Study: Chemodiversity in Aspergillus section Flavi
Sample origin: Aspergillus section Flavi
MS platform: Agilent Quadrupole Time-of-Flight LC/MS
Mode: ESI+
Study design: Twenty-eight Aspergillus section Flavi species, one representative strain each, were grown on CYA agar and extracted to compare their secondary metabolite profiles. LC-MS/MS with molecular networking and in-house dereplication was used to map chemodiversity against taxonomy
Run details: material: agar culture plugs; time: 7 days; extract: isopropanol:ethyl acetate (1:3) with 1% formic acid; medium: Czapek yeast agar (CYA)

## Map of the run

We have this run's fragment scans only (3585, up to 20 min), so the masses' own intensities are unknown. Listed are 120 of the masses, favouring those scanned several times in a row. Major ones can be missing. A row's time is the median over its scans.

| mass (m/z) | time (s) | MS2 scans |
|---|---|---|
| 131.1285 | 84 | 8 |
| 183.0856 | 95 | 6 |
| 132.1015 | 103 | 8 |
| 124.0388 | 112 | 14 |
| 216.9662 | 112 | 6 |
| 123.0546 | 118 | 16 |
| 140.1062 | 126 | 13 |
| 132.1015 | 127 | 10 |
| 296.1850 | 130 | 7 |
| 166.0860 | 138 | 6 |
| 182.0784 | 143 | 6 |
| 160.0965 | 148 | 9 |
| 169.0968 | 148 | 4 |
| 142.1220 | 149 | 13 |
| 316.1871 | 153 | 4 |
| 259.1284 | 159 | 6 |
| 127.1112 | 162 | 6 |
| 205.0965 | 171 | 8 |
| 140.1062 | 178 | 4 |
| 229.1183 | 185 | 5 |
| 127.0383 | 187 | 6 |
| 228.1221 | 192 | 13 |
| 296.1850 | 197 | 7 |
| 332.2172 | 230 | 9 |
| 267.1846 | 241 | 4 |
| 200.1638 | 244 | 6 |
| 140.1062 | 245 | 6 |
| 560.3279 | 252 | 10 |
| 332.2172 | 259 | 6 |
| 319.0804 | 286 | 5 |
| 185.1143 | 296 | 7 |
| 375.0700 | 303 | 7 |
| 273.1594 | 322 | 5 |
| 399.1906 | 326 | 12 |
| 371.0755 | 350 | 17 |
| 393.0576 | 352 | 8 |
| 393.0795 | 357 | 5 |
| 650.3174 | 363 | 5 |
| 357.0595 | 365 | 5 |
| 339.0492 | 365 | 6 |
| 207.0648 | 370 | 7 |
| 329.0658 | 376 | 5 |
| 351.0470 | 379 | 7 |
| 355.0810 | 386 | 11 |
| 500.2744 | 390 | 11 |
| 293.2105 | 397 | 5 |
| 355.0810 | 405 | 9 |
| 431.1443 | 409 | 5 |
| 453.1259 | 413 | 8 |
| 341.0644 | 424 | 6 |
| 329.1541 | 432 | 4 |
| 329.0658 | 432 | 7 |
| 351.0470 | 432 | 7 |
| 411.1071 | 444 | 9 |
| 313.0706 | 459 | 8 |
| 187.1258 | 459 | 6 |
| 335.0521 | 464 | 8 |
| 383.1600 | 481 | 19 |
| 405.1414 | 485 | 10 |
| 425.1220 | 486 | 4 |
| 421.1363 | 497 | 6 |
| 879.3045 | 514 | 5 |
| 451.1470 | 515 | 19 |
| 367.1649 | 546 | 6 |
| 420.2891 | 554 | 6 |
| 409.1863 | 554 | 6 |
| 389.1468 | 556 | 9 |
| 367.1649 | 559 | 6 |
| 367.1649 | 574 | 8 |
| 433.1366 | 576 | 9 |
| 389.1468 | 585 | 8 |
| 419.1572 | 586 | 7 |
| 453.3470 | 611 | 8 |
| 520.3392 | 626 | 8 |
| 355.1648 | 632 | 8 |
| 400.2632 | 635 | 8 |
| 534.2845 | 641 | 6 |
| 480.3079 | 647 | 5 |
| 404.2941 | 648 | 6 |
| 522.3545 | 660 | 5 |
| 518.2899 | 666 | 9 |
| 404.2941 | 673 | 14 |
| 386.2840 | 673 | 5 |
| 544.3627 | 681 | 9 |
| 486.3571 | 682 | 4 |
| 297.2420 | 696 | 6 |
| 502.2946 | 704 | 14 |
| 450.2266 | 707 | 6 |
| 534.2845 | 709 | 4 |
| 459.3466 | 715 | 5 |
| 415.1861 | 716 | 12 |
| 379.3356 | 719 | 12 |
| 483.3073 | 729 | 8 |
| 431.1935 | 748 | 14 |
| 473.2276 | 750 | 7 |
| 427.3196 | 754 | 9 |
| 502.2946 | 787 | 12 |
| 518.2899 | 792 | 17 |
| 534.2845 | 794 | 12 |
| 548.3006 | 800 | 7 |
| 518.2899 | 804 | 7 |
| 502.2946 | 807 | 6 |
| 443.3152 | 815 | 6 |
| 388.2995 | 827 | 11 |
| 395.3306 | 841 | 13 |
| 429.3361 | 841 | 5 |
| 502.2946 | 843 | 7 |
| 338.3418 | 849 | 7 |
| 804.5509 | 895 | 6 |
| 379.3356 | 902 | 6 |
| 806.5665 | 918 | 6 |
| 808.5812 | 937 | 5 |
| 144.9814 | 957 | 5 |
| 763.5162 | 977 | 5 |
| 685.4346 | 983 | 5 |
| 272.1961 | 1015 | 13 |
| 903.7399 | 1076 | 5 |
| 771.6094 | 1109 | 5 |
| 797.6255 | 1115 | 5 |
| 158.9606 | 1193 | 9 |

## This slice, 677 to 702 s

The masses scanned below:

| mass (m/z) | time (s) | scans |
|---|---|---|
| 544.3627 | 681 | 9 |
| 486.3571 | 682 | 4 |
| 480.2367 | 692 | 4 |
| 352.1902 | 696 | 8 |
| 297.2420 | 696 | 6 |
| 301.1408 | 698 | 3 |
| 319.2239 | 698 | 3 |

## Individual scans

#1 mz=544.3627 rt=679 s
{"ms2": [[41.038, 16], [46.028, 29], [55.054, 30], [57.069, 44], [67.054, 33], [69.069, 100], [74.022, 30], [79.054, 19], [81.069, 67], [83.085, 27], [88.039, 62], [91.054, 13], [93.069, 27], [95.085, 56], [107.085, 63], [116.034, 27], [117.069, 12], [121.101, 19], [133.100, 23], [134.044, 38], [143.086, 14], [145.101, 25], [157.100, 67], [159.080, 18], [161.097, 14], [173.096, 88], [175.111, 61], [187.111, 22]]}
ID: C32H50NO6+; most likely C32H49NO6 as [M+H]+. No structure assigned.
Assigned peaks: 41.038 C3H5+; 46.028 CH4NO+; 55.054 C4H7+; 57.069 C4H9+; 67.054 C5H7+; 69.069 C5H9+; 74.022 C2H4NO2+; 79.054 C6H7+; 81.069 C6H9+; 83.085 C6H11+; 88.039 C3H6NO2+; 91.054 C7H7+; 93.069 C7H9+; 95.085 C7H11+; 107.085 C8H11+; 116.034 C4H6NO3+; 117.069 C9H9+; 121.101 C9H13+; 133.100 C10H13+; 134.044 C4H8NO4+; 143.086 C11H11+; 145.101 C11H13+; 157.100 C12H13+; 159.080 C11H11O+; 161.097 C11H13O+; 173.096 C12H13O+; 175.111 C12H15O+; 187.111 C13H15O+

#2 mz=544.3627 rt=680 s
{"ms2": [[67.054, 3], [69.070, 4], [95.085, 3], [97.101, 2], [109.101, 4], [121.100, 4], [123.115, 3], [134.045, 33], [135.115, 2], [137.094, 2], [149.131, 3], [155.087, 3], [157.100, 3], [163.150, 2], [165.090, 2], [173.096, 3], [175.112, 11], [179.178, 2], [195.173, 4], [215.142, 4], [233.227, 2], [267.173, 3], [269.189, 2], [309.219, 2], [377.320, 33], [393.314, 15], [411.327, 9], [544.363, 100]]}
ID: Tentative composition C32H50NO6+.
Assigned peaks: 67.054 C5H7+; 69.070 C5H9+; 95.085 C7H11+; 97.101 C7H13+; 109.101 C8H13+; 121.100 C9H13+; 134.045 C4H8NO4+; 149.131 C11H17+; 157.100 C12H13+; 165.090 C10H13O2+; 173.096 C12H13O+; 175.112 C12H15O+; 179.178 C13H23+; 195.173 C13H23O+; 215.142 C15H19O+; 267.173 C19H23O+; 269.189 C19H25O+; 309.219 C22H29O+; 377.320 C28H41+; 393.314 C28H41O+; 411.327 C28H43O2+; 544.363 C32H50NO6+ (precursor)

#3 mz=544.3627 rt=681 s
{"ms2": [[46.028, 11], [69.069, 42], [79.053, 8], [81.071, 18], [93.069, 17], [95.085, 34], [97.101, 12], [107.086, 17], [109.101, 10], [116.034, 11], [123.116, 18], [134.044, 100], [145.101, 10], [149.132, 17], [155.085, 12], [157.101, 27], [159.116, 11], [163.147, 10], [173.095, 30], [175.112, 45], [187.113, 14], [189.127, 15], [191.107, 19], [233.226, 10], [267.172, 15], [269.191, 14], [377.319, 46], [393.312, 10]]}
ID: C32H50NO6+; most likely C32H49NO6 as [M+H]+. No structure assigned.
Assigned peaks: 46.028 CH4NO+; 69.069 C5H9+; 81.071 C6H9+; 93.069 C7H9+; 95.085 C7H11+; 97.101 C7H13+; 107.086 C8H11+; 109.101 C8H13+; 116.034 C4H6NO3+; 123.116 C9H15+; 134.044 C4H8NO4+; 145.101 C11H13+; 149.132 C11H17+; 155.085 C12H11+; 157.101 C12H13+; 159.116 C12H15+; 163.147 C12H19+; 173.095 C12H13O+; 175.112 C12H15O+; 187.113 C13H15O+; 189.127 C13H17O+; 191.107 C12H15O2+; 233.226 C17H29+; 267.172 C19H23O+; 377.319 C28H41+; 393.312 C28H41O+

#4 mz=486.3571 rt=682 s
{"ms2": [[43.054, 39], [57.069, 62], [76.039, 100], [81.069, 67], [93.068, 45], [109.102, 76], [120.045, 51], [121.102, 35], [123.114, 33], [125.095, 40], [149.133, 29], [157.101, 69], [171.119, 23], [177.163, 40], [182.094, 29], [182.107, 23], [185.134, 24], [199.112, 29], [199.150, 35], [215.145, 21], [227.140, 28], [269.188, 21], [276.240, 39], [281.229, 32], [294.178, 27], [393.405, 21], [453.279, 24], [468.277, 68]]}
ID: Tentative composition C30H48NO4+.

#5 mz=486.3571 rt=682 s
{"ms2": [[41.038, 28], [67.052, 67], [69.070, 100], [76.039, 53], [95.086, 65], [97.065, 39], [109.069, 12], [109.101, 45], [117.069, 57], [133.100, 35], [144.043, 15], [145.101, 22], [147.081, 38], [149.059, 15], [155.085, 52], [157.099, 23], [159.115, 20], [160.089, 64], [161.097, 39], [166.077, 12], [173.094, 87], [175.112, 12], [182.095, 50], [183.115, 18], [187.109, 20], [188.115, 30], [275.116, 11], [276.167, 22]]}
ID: Tentative composition C30H48NO4+.
Assigned peaks: 41.038 C3H5+; 69.070 C5H9+; 76.039 C2H6NO2+; 95.086 C7H11+; 97.065 C6H9O+; 109.101 C8H13+; 117.069 C9H9+; 133.100 C10H13+; 145.101 C11H13+; 147.081 C10H11O+; 149.059 C9H9O2+; 155.085 C12H11+; 166.077 C13H10+•; 175.112 C12H15O+; 182.095 C13H12N+; 275.116 C15H17NO4+•

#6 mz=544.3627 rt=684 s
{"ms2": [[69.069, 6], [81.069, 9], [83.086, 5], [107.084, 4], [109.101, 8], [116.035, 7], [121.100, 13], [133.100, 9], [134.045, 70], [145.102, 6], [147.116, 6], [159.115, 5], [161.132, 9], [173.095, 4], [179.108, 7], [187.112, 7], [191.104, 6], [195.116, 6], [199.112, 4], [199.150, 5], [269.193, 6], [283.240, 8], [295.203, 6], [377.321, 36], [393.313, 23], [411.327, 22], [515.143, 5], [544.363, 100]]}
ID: Tentative composition C32H50NO6+.
Assigned peaks: 69.069 C5H9+; 81.069 C6H9+; 83.086 C6H11+; 109.101 C8H13+; 116.035 C4H6NO3+; 121.100 C9H13+; 133.100 C10H13+; 134.045 C4H8NO4+; 147.116 C11H15+; 159.115 C12H15+; 161.132 C12H17+; 173.095 C12H13O+; 187.112 C13H15O+; 195.116 C15H15+; 199.112 C14H15O+; 283.240 C21H31+; 295.203 C21H27O+; 377.321 C28H41+; 393.313 C28H41O+; 411.327 C28H43O2+; 544.363 C32H50NO6+ (precursor)

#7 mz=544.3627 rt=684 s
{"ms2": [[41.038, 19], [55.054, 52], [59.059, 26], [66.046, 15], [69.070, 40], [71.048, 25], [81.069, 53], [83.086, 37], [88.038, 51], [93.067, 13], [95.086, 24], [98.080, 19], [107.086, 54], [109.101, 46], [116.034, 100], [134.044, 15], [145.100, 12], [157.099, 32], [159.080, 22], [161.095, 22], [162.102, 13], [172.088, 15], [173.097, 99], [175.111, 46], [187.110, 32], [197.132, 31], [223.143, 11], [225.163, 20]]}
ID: Tentative composition C32H50NO6+. This scan alone may not settle the call.
Assigned peaks: 41.038 C3H5+; 55.054 C4H7+; 69.070 C5H9+; 71.048 C4H7O+; 81.069 C6H9+; 83.086 C6H11+; 88.038 C3H6NO2+; 95.086 C7H11+; 107.086 C8H11+; 109.101 C8H13+; 116.034 C4H6NO3+; 134.044 C4H8NO4+; 145.100 C11H13+; 159.080 C11H11O+; 161.095 C11H13O+; 172.088 C12H12O+•; 173.097 C12H13O+; 175.111 C12H15O+; 197.132 C15H17+; 225.163 C17H21+

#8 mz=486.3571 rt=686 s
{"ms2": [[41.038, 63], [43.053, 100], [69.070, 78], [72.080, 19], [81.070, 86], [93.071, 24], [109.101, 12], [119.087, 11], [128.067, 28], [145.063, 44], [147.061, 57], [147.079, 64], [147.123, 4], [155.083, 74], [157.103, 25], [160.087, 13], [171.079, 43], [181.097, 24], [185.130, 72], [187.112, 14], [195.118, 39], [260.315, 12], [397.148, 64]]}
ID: Tentative composition C30H48NO4+. This scan alone may not settle the call.
Ranked candidates for C30H44O4 [M+NH4]+: Ganoderic acid dm, CC(=CCCC(C)C1CCC2(C)C3=C(CCC12C)C1(C)CCC(=O)C(C)(C)C1CC3=O)C(=O)O (0.10); C=C1C(C(C)CCC=C(C)C(=O)O)CCC2(C)C1CC13OC21CCC1C(C)(C)C(=O)CCC13C (0.04); Tyromycic acid d, CC(=CCCC(C)C1CCC2(C)C3=CCC4C(C)(C)C(=O)CCC4(C)C3=CC(O)C12C)C(=O)O (0.03); not listed (0.83)
Assigned peaks: 41.038 C3H5+; 43.053 C3H7+; 69.070 C5H9+; 72.080 C4H10N+; 81.070 C6H9+; 93.071 C7H9+; 109.101 C8H13+; 145.063 C10H9O+; 147.079 C10H11O+; 187.112 C13H15O+; 195.118 C15H15+

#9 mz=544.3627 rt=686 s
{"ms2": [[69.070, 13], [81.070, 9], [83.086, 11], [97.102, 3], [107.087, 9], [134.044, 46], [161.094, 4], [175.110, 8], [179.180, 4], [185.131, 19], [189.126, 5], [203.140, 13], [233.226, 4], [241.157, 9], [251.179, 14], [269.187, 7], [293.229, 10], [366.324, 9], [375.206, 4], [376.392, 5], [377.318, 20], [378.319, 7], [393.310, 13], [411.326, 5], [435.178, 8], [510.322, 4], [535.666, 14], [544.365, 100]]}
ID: Tentative composition C32H50NO6+.
Assigned peaks: 69.070 C5H9+; 81.070 C6H9+; 83.086 C6H11+; 97.102 C7H13+; 134.044 C4H8NO4+; 175.110 C12H15O+; 179.180 C13H23+; 185.131 C14H17+; 189.126 C13H17O+; 233.226 C17H29+; 241.157 C17H21O+; 251.179 C19H23+; 377.318 C28H41+; 411.326 C28H43O2+; 510.322 C31H44NO5+; 544.365 C32H50NO6+ (precursor)

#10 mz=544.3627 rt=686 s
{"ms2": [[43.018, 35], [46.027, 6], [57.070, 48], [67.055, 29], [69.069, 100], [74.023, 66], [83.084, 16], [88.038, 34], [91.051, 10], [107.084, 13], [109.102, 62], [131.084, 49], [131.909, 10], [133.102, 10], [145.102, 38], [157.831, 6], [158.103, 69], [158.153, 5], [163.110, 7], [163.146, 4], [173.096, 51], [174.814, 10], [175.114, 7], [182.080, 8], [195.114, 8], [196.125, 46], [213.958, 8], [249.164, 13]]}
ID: Tentative composition C32H50NO6+. This scan alone may not settle the call.
Assigned peaks: 43.018 C2H3O+; 57.070 C4H9+; 67.055 C5H7+; 69.069 C5H9+; 74.023 C2H4NO2+; 83.084 C6H11+; 88.038 C3H6NO2+; 131.084 C10H11+; 133.102 C10H13+; 158.153 C9H20NO+; 163.110 C11H15O+; 173.096 C12H13O+; 182.080 C9H12NO3+; 196.125 C15H16+•; 249.164 C19H21+

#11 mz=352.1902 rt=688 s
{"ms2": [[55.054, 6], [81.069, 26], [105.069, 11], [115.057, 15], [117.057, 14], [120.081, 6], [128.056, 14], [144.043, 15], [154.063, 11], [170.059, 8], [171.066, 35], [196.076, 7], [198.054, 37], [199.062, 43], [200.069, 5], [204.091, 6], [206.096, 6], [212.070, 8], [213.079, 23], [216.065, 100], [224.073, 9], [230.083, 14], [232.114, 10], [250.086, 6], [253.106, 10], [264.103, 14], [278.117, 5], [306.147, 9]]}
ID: Tentative composition C22H26NO3+.
Assigned peaks: 55.054 C4H7+; 81.069 C6H9+; 105.069 C8H9+; 117.057 C8H7N+•; 120.081 C8H10N+; 144.043 C9H6NO+; 154.063 C8H10O3+•; 170.059 C11H8NO+; 171.066 C11H9NO+•; 196.076 C13H10NO+; 198.054 C12H8NO2+; 199.062 C12H9NO2+•; 200.069 C12H10NO2+; 206.096 C15H12N+; 212.070 C13H10NO2+; 213.079 C13H11NO2+•; 216.065 C12H10NO3+; 250.086 C16H12NO2+; 264.103 C17H14NO2+; 278.117 C18H16NO2+; 306.147 C20H20NO2+

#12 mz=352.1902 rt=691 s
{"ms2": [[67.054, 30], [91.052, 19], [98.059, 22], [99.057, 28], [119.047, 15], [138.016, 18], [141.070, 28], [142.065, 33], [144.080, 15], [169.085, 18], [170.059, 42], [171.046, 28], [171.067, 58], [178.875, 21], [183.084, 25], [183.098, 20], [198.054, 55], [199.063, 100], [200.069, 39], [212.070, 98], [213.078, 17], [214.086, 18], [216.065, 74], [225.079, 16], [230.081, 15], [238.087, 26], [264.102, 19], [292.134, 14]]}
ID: Tentative composition C22H26NO3+. This scan alone may not settle the call.
Assigned peaks: 67.054 C5H7+; 98.059 C5H8NO+; 141.070 C11H9+; 142.065 C10H8N+; 144.080 C10H10N+; 169.085 C9H13O3+; 170.059 C11H8NO+; 171.067 C11H9NO+•; 198.054 C12H8NO2+; 199.063 C12H9NO2+•; 200.069 C12H10NO2+; 212.070 C13H10NO2+; 213.078 C13H11NO2+•; 214.086 C13H12NO2+; 216.065 C12H10NO3+; 225.079 C14H11NO2+•; 230.081 C13H12NO3+; 238.087 C15H12NO2+; 264.102 C17H14NO2+; 292.134 C19H18NO2+

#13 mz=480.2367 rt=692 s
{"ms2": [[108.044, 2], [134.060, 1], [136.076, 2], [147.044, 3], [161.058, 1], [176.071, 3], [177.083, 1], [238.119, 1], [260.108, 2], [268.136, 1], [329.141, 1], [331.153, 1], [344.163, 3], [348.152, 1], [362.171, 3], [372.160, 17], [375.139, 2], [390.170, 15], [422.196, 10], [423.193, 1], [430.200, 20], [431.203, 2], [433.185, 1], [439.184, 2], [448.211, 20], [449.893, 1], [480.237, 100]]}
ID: C28H34NO6+; most likely C28H33NO6 as [M+H]+. No structure assigned.
Assigned peaks: 108.044 C6H6NO+; 134.060 C8H8NO+; 136.076 C8H10NO+; 147.044 C9H7O2+; 176.071 C10H10NO2+; 331.153 C19H23O5+; 344.163 C23H22NO2+; 362.171 C20H26O6+•; 390.170 C24H24NO4+; 422.196 C25H28NO5+; 430.200 C27H28NO4+; 448.211 C27H30NO5+; 480.237 C28H34NO6+ (precursor)

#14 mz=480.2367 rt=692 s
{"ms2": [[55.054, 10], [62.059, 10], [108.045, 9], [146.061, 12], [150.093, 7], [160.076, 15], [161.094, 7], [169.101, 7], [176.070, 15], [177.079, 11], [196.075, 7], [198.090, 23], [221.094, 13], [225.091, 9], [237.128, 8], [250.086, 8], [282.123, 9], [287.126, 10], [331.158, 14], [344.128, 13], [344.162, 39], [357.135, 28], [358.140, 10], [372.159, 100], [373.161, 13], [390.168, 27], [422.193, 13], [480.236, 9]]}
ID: Tentative composition C28H34NO6+.

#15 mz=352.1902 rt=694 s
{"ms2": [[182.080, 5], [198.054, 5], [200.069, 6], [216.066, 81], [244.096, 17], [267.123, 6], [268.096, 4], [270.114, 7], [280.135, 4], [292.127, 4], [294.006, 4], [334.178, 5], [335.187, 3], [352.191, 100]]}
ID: The ion is C22H26NO3+.
Assigned peaks: 182.080 C9H12NO3+; 198.054 C12H8NO2+; 200.069 C12H10NO2+; 216.066 C12H10NO3+; 244.096 C14H14NO3+; 268.096 C16H14NO3+; 334.178 C22H24NO2+; 352.191 C22H26NO3+ (precursor)

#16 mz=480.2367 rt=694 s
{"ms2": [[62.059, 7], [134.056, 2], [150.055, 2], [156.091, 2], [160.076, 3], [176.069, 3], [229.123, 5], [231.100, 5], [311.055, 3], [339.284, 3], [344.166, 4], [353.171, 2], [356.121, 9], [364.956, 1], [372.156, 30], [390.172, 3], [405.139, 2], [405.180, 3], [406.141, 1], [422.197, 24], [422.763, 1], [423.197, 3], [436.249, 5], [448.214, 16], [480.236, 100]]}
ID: Tentative composition C28H34NO6+.
Assigned peaks: 150.055 C8H8NO2+; 160.076 C10H10NO+; 229.123 C15H17O2+; 231.100 C14H15O3+; 311.055 C17H11O6+; 344.166 C23H22NO2+; 372.156 C21H24O6+•; 422.197 C25H28NO5+; 436.249 C27H34NO4+; 480.236 C28H34NO6+ (precursor)

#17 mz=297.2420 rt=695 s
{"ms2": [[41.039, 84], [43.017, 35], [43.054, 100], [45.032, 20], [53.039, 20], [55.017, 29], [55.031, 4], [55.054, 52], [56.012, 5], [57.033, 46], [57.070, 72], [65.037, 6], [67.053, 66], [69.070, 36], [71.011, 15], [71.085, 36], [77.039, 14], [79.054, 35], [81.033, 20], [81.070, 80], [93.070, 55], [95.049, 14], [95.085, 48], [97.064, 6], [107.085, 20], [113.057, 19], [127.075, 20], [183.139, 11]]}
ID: The ion is C18H33O3+.
Assigned peaks: 41.039 C3H5+; 43.017 C2H3O+; 43.054 C3H7+; 45.032 C2H5O+; 53.039 C4H5+; 55.017 C3H3O+; 55.054 C4H7+; 57.033 C3H5O+; 57.070 C4H9+; 65.037 C5H5+; 67.053 C5H7+; 69.070 C5H9+; 71.085 C5H11+; 77.039 C6H5+; 79.054 C6H7+; 81.033 C5H5O+; 81.070 C6H9+; 93.070 C7H9+; 95.049 C6H7O+; 95.085 C7H11+; 97.064 C6H9O+; 107.085 C8H11+; 127.075 C7H11O2+

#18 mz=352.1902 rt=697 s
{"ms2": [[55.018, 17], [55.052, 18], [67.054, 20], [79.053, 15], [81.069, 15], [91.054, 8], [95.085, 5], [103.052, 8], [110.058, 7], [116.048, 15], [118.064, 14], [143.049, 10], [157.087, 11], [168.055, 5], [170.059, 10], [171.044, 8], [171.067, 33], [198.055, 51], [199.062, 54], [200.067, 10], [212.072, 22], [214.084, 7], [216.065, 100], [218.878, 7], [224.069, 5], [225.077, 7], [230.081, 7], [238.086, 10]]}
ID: Tentative composition C22H26NO3+.
Assigned peaks: 55.018 C3H3O+; 67.054 C5H7+; 79.053 C6H7+; 81.069 C6H9+; 91.054 C7H7+; 95.085 C7H11+; 118.064 C8H8N+; 143.049 C10H7O+; 170.059 C11H8NO+; 171.044 C11H7O2+; 171.067 C11H9NO+•; 198.055 C12H8NO2+; 199.062 C12H9NO2+•; 212.072 C13H10NO2+; 216.065 C12H10NO3+; 224.069 C14H10NO2+; 230.081 C13H12NO3+; 238.086 C15H12NO2+

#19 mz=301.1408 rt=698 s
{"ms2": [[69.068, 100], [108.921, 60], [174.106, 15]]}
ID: Tentative composition C16H22NaO4+. This scan alone may not settle the call. Much of the strong signal is not assigned to this ion.

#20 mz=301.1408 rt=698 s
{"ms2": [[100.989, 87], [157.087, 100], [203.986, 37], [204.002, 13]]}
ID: Tentative composition C16H22NaO4+. This scan alone may not settle the call. Much of the strong signal is not assigned to this ion.

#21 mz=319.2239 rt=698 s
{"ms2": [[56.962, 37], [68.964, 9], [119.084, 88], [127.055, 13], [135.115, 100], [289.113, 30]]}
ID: The ion is C18H32NaO3+. Another ion of the same compound would help confirm this.

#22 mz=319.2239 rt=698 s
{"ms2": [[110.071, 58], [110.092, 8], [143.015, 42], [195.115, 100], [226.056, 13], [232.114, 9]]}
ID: The ion is C18H32NaO3+. Another ion of the same compound would help confirm this. Much of the strong signal is not assigned to this ion.

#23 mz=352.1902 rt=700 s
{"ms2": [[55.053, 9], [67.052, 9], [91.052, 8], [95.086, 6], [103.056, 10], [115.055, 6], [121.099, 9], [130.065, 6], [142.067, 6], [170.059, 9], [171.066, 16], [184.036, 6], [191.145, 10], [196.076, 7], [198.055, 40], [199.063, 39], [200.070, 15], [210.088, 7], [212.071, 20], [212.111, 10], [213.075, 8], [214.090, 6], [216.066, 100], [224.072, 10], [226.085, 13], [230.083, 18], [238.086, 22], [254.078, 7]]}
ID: Tentative composition C22H26NO3+.
Assigned peaks: 55.053 C4H7+; 95.086 C7H11+; 115.055 C9H7+; 130.065 C9H8N+; 170.059 C11H8NO+; 171.066 C11H9NO+•; 196.076 C13H10NO+; 198.055 C12H8NO2+; 199.063 C12H9NO2+•; 200.070 C12H10NO2+; 212.071 C13H10NO2+; 216.066 C12H10NO3+; 226.085 C14H12NO2+; 238.086 C15H12NO2+

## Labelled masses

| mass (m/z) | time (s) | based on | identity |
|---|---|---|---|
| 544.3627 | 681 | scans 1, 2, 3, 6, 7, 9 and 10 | probably C32H49NO6 [M+H]+ |
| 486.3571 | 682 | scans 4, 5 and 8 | tentatively C30H48NO4+ |
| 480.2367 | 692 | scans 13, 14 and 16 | probably C28H33NO6 [M+H]+ |
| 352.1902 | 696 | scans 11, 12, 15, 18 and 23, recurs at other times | tentatively C22H26NO3+ (perhaps background, or a peak's tail) |
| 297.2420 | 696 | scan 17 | C18H33O3+ |
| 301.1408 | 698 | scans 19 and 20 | tentatively C16H22NaO4+ (the spectrum may be mixed) |
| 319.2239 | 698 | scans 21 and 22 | probably C18H32NaO3+ |